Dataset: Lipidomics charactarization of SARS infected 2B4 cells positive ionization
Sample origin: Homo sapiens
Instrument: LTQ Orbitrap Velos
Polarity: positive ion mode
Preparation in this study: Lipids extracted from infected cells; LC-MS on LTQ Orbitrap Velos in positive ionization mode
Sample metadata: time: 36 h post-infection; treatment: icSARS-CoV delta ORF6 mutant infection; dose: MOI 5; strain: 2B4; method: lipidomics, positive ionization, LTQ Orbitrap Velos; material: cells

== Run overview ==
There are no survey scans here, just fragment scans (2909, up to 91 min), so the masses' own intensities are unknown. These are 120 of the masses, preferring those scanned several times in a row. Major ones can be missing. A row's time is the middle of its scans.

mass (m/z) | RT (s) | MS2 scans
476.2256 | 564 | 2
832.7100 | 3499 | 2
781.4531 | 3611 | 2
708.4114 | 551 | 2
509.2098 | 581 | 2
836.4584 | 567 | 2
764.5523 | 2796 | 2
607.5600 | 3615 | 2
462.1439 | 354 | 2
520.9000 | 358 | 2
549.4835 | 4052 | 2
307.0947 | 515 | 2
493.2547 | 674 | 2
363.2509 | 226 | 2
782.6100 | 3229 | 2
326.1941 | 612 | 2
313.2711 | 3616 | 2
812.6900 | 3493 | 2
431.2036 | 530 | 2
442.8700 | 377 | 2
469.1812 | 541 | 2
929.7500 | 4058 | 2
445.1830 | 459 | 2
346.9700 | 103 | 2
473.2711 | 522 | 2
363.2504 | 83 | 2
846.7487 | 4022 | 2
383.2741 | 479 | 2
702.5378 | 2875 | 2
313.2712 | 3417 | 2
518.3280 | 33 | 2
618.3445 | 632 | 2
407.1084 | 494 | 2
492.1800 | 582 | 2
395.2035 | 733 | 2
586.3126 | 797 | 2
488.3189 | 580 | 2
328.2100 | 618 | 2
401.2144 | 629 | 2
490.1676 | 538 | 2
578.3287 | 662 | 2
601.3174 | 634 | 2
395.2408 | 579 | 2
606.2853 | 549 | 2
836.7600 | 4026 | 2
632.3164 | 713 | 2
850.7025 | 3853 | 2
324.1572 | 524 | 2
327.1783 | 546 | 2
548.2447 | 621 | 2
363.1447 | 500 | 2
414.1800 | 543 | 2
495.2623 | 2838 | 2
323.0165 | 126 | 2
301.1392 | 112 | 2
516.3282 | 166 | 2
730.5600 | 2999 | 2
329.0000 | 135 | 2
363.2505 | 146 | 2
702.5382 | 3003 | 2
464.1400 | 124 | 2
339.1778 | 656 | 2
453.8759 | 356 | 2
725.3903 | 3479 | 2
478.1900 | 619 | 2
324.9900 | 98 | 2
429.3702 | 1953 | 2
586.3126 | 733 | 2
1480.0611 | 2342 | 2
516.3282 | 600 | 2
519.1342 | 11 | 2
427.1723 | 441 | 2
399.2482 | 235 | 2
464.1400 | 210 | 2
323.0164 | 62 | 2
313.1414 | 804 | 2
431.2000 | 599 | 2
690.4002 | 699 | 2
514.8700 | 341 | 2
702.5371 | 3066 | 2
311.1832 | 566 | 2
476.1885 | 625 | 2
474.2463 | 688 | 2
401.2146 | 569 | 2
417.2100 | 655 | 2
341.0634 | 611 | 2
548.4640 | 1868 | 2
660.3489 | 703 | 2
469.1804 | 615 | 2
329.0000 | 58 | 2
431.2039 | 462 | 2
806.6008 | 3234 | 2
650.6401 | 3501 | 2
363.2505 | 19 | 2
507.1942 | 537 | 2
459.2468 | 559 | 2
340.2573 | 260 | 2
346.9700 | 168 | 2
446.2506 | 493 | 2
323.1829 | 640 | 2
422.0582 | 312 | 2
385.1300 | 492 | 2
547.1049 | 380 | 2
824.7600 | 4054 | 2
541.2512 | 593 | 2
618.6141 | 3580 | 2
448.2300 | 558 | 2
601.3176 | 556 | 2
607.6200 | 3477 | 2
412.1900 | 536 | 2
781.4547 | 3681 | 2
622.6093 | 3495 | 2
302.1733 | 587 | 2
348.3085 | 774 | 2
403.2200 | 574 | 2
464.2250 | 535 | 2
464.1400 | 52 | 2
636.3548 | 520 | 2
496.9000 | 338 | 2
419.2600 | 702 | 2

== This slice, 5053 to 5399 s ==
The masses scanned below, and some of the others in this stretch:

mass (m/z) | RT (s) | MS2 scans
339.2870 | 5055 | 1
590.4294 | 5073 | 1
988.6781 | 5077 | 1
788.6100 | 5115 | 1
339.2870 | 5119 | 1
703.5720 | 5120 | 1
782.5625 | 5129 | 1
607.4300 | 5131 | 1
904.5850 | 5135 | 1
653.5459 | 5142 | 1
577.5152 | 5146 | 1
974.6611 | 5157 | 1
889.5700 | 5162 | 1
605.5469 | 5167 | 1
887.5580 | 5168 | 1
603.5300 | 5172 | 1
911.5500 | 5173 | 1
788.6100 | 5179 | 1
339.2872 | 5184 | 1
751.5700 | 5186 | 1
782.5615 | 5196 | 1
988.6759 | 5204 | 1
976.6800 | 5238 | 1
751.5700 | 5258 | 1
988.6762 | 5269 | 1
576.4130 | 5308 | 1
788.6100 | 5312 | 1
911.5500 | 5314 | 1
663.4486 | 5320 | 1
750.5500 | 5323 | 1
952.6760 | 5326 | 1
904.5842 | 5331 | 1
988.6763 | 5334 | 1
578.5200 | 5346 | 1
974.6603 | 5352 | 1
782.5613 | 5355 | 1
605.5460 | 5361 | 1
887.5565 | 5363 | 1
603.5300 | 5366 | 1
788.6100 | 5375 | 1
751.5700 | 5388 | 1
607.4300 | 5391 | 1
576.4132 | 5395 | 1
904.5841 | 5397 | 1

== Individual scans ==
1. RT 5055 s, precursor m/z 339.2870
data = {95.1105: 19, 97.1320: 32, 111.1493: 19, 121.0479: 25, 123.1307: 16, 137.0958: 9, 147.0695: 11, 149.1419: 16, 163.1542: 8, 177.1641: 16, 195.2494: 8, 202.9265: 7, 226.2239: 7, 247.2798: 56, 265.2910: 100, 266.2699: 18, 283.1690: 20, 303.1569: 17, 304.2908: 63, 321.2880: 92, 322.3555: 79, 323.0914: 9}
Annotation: The ion is C21H39O3+. A better scan would help confirm this. Some main peaks are unassigned, so the spectrum may be mixed.

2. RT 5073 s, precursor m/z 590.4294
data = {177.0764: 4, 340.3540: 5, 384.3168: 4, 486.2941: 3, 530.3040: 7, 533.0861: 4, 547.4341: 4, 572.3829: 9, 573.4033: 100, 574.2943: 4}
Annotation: Tentative formulas, best first: C30H60N3O8+, score 0.35. Losses from the precursor: NH3 to 573.4033.

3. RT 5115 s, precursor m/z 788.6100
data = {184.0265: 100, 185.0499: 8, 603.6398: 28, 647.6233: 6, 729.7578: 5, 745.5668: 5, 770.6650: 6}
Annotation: Tentative composition C44H87NO8P+. A better scan would help confirm this.
Annotated peaks:
- 603.6398 = C42H83O+
- 745.5668 = C42H82O8P+ (loss of C2H5N)

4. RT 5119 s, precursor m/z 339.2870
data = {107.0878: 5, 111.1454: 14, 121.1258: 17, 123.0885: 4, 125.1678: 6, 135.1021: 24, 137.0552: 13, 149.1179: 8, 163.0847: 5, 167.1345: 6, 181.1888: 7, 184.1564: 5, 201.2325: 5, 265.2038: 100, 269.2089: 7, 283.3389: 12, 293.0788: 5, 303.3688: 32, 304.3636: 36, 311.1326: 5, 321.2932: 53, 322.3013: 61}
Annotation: The ion is C21H39O3+. A better scan would help confirm this. Some main peaks are unassigned, so the spectrum may be mixed.

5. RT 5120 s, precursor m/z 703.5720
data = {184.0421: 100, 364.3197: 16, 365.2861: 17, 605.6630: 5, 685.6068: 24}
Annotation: Tentative formulas, best first: C39H80N2O6P+, score 0.08.

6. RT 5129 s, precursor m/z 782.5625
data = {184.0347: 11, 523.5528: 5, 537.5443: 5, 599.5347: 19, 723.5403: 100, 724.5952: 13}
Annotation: The ion is C42H82NNaO8P+. A better scan would help confirm this. Some main peaks are unassigned, so the spectrum may be mixed.

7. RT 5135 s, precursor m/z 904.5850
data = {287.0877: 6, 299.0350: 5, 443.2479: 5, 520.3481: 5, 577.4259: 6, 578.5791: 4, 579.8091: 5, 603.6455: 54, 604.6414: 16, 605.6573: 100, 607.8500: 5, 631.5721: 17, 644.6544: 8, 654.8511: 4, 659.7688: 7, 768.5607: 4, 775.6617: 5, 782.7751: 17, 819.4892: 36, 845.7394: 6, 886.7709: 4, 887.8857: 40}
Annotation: Tentative composition C47H87NO13P+. A better scan would help confirm this.

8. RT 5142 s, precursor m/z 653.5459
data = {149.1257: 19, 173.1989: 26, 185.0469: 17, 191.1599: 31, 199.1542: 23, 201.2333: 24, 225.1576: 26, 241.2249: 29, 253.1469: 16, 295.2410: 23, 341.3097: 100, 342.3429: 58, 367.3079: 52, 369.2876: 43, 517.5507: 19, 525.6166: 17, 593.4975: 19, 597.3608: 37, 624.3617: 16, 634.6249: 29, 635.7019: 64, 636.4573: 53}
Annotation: By mass alone: 173.1989 C10H25N2+, 149.1257 C6H17N2O2+.

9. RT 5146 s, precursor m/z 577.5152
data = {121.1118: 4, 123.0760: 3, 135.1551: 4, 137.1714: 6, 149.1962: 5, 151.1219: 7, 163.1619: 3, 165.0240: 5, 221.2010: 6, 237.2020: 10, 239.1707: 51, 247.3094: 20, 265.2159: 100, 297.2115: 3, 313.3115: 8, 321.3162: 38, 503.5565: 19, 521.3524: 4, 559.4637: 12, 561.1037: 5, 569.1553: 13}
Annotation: Tentative composition C37H69O4+. A better scan would help confirm this.
Annotated peaks:
- 265.2159 = C17H29O2+
- 313.3115 = C20H41O2+
- 321.3162 = C22H41O+

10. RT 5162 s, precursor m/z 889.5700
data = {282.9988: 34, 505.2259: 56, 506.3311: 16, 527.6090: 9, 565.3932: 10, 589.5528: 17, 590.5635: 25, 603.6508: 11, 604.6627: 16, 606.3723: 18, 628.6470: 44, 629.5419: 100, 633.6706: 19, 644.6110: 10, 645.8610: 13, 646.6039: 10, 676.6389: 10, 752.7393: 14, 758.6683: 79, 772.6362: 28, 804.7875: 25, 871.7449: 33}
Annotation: Tentative composition C47H84O13P+. The selected precursor is its M+2 isotope peak.

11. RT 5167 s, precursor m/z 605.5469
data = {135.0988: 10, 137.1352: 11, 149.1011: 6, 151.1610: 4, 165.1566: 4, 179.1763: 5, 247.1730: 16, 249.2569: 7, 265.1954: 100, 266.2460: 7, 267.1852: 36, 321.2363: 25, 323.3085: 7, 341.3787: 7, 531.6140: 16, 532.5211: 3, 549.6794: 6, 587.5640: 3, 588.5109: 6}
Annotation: The ion is C39H73O4+. A better scan would help confirm this.

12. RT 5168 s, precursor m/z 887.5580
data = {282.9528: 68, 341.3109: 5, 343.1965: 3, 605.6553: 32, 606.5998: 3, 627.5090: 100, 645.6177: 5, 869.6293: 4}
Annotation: Likely the lipid PI 38:4 (C47H83O13P, [M+H]+). A better scan would help confirm this.
Annotated peaks:
- 645.6177 = C43H81O3+

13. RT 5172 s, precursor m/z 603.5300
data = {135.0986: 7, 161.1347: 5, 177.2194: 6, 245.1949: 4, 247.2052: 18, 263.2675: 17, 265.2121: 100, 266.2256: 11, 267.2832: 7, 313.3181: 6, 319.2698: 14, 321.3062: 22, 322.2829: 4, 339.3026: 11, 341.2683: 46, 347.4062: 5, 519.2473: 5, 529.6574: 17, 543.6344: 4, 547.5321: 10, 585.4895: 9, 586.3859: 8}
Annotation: Tentative composition C39H71O4+.
Annotated peaks:
- 247.2052 = C17H27O+
- 265.2121 = C17H29O2+
- 341.2683 = C20H37O4+

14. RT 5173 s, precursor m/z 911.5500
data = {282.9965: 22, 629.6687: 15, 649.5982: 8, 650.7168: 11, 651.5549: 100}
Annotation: Likely the lipid PI 38:3 (C47H85O13P, [M+Na]+). A better scan would help confirm this.

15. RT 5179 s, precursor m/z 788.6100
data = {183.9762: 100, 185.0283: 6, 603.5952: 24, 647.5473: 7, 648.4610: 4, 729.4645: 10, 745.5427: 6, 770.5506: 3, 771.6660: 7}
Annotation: Tentative composition C44H87NO8P+. A better scan would help confirm this.

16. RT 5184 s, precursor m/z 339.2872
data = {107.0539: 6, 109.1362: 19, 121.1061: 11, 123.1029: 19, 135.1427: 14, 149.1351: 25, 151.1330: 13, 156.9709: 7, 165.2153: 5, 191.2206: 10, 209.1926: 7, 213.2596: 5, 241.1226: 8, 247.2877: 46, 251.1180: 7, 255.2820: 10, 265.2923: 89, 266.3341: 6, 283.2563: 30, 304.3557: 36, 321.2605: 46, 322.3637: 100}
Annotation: The ion is C21H39O3+. A better scan would help confirm this. Some main peaks are unassigned, so the spectrum may be mixed.

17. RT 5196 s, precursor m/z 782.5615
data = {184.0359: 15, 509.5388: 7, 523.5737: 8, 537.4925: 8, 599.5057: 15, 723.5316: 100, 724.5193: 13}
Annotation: Likely the lipid PC 34:1 (C42H82NO8P, [M+Na]+). A better scan would help confirm this.
Annotated peaks:
- 523.5737 = C36H75O+
- 537.4925 = C36H66NaO+

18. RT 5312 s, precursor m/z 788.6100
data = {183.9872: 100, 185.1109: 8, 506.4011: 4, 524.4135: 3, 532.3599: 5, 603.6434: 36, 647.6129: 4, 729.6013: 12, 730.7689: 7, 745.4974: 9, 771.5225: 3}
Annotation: Tentative composition C44H87NO8P+. A better scan would help confirm this.

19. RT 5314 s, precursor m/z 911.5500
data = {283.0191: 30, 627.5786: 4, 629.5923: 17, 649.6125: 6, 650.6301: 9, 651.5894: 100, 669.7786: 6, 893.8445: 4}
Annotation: Tentative composition C49H82O13P+. The selected precursor is its M+2 isotope peak.

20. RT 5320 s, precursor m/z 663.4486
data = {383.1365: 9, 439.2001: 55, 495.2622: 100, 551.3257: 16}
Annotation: Likely Tris(2,4-di-tert-butylphenyl)phosphate, CC(C)(C)c1ccc(OP(=O)(Oc2ccc(C(C)(C)C)cc2C(C)(C)C)Oc2ccc(C(C)(C)C)cc2C(C)(C)C)c(C(C)(C)C)c1 or a close isomer (C42H63O4P, [M+H]+).
Annotated peaks:
- 383.1365 = C22H24O4P+
- 439.2001 = C26H32O4P+
- 495.2622 = C30H40O4P+
- 551.3257 = C34H48O4P+
Chance of each structure for C42H63O4P [M+H]+:
- Tris(2,4-di-tert-butylphenyl)phosphate, CC(C)(C)c1ccc(OP(=O)(Oc2ccc(C(C)(C)C)cc2C(C)(C)C)Oc2ccc(C(C)(C)C)cc2C(C)(C)C)c(C(C)(C)C)c1 (42%)
- tris(3,5-ditert-butylphenyl) phosphate, CC(C)(C)c1cc(OP(=O)(Oc2cc(C(C)(C)C)cc(C(C)(C)C)c2)Oc2cc(C(C)(C)C)cc(C(C)(C)C)c2)cc(C(C)(C)C)c1 (3%)
- other (55%)

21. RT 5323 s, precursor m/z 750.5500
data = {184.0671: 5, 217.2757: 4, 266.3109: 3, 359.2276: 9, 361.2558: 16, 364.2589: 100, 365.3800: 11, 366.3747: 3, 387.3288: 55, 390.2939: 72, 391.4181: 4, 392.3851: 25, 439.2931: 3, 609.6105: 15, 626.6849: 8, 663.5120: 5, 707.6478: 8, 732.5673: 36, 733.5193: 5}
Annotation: Tentative formulas, best first: C43H76NO9+, score 0.18.

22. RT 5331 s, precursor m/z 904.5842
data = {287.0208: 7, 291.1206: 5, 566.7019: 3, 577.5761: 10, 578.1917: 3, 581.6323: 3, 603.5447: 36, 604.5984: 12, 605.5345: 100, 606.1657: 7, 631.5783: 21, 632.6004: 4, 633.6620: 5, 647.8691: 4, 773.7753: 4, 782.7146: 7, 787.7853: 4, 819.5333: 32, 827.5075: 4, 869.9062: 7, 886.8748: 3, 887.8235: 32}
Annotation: Tentatively the lipid PI 38:4 (C47H83O13P, [M+NH4]+).
Annotated peaks:
- 603.5447 = C36H76O4P+
- 604.5984 = C40H78NO2+
- 819.5333 = C43H80O12P+ (loss of C4H7NO)

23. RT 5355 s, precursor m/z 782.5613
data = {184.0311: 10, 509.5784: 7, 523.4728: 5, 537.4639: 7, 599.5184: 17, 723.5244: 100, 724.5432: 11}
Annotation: Tentative composition C42H82NNaO8P+. A better scan would help confirm this.
Annotated peaks:
- 523.4728 = C33H63O4+

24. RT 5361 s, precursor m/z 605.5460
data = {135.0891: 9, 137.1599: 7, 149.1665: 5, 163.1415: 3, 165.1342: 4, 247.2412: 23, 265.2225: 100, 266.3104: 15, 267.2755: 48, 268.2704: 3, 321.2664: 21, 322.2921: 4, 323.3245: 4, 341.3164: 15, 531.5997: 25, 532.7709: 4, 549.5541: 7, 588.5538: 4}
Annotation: Tentative composition C39H73O4+. A better scan would help confirm this.

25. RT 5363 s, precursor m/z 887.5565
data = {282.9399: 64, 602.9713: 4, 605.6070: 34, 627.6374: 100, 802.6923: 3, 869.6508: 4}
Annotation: Tentatively the lipid PI 38:4 (C47H83O13P, [M+H]+). A better scan would help confirm this.

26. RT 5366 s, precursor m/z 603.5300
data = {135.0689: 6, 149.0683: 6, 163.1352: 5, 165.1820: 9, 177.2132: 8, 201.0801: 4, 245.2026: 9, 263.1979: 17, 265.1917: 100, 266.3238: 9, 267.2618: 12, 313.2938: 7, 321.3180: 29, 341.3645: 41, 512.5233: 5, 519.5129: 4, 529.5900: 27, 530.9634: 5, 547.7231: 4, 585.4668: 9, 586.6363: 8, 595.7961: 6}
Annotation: Tentative composition C39H71O4+. A better scan would help confirm this.
Annotated peaks:
- 263.1979 = C17H27O2+
- 265.1917 = C20H25+
- 519.5129 = C35H67O2+ (loss of C4H4O2)

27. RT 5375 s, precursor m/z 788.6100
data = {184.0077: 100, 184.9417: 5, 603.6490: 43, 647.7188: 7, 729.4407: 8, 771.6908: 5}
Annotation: Tentative composition C44H87NO8P+. A better scan would help confirm this.

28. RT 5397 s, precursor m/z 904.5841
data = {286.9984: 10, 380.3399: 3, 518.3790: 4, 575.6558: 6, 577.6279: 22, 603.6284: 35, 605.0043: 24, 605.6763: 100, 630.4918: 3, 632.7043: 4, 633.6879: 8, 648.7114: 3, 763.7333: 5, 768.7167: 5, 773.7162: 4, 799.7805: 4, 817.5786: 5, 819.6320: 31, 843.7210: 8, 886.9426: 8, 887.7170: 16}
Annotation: Tentative composition C47H87NO13P+. Some main peaks are unassigned, so the spectrum may be mixed.

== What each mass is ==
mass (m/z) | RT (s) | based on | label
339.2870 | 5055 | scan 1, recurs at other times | probably C21H39O3+ (the spectrum may be mixed) (perhaps background, or a peak's tail)
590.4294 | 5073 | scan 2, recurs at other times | no label (perhaps background, or a peak's tail)
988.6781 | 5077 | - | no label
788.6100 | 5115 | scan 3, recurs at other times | tentatively C44H87NO8P+ (perhaps background, or a peak's tail)
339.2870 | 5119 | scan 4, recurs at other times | probably C21H39O3+ (the spectrum may be mixed) (perhaps background, or a peak's tail)
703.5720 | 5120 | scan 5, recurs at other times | no label (perhaps background, or a peak's tail)
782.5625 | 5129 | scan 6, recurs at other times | probably C42H82NNaO8P+ (the spectrum may be mixed) (perhaps background, or a peak's tail)
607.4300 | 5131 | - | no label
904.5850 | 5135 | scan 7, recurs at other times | tentatively C47H87NO13P+ (perhaps background, or a peak's tail)
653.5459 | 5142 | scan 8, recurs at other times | no label (perhaps background, or a peak's tail)
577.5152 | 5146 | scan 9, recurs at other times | tentatively C37H69O4+ (perhaps background, or a peak's tail)
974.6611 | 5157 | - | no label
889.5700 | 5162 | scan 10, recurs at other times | perhaps an isotope peak of C47H84O13P+ (perhaps background, or a peak's tail)
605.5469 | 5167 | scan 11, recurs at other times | probably C39H73O4+ (perhaps background, or a peak's tail)
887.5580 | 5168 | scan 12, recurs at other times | likely PI 38:4, C47H83O13P [M+H]+ (perhaps background, or a peak's tail)
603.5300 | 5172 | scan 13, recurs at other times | tentatively C39H71O4+ (perhaps background, or a peak's tail)
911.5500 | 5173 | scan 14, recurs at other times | likely PI 38:3, C47H85O13P [M+Na]+ (perhaps background, or a peak's tail)
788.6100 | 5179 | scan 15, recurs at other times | tentatively C44H87NO8P+ (perhaps background, or a peak's tail)
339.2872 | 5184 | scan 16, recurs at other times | probably C21H39O3+ (the spectrum may be mixed) (perhaps background, or a peak's tail)
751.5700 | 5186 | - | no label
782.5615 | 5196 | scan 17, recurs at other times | likely PC 34:1, C42H82NO8P [M+Na]+ (perhaps background, or a peak's tail)
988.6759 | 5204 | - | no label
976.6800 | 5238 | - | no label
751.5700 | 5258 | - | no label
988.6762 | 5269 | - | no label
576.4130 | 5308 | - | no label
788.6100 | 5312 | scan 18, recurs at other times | tentatively C44H87NO8P+ (perhaps background, or a peak's tail)
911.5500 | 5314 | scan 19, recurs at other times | perhaps an isotope peak of C49H82O13P+ (perhaps background, or a peak's tail)
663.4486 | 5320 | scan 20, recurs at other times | likely Tris(2,4-di-tert-butylphenyl)phosphate or an isomer, C42H63O4P [M+H]+, usually a lab contaminant (perhaps background, or a peak's tail)
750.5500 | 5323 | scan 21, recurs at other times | no label (perhaps background, or a peak's tail)
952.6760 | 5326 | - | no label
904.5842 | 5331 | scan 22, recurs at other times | tentatively PI 38:4, C47H83O13P [M+NH4]+ (perhaps background, or a peak's tail)
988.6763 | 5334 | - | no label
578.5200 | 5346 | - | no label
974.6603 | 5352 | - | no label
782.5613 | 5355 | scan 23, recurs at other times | tentatively C42H82NNaO8P+ (perhaps background, or a peak's tail)
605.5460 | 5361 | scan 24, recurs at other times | tentatively C39H73O4+ (perhaps background, or a peak's tail)
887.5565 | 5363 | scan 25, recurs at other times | tentatively PI 38:4, C47H83O13P [M+H]+ (perhaps background, or a peak's tail)
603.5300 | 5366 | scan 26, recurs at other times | tentatively C39H71O4+ (perhaps background, or a peak's tail)
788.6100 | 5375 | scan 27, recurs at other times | tentatively C44H87NO8P+ (perhaps background, or a peak's tail)
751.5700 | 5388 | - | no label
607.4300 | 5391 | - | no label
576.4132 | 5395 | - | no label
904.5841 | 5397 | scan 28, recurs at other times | tentatively C47H87NO13P+ (the spectrum may be mixed) (perhaps background, or a peak's tail)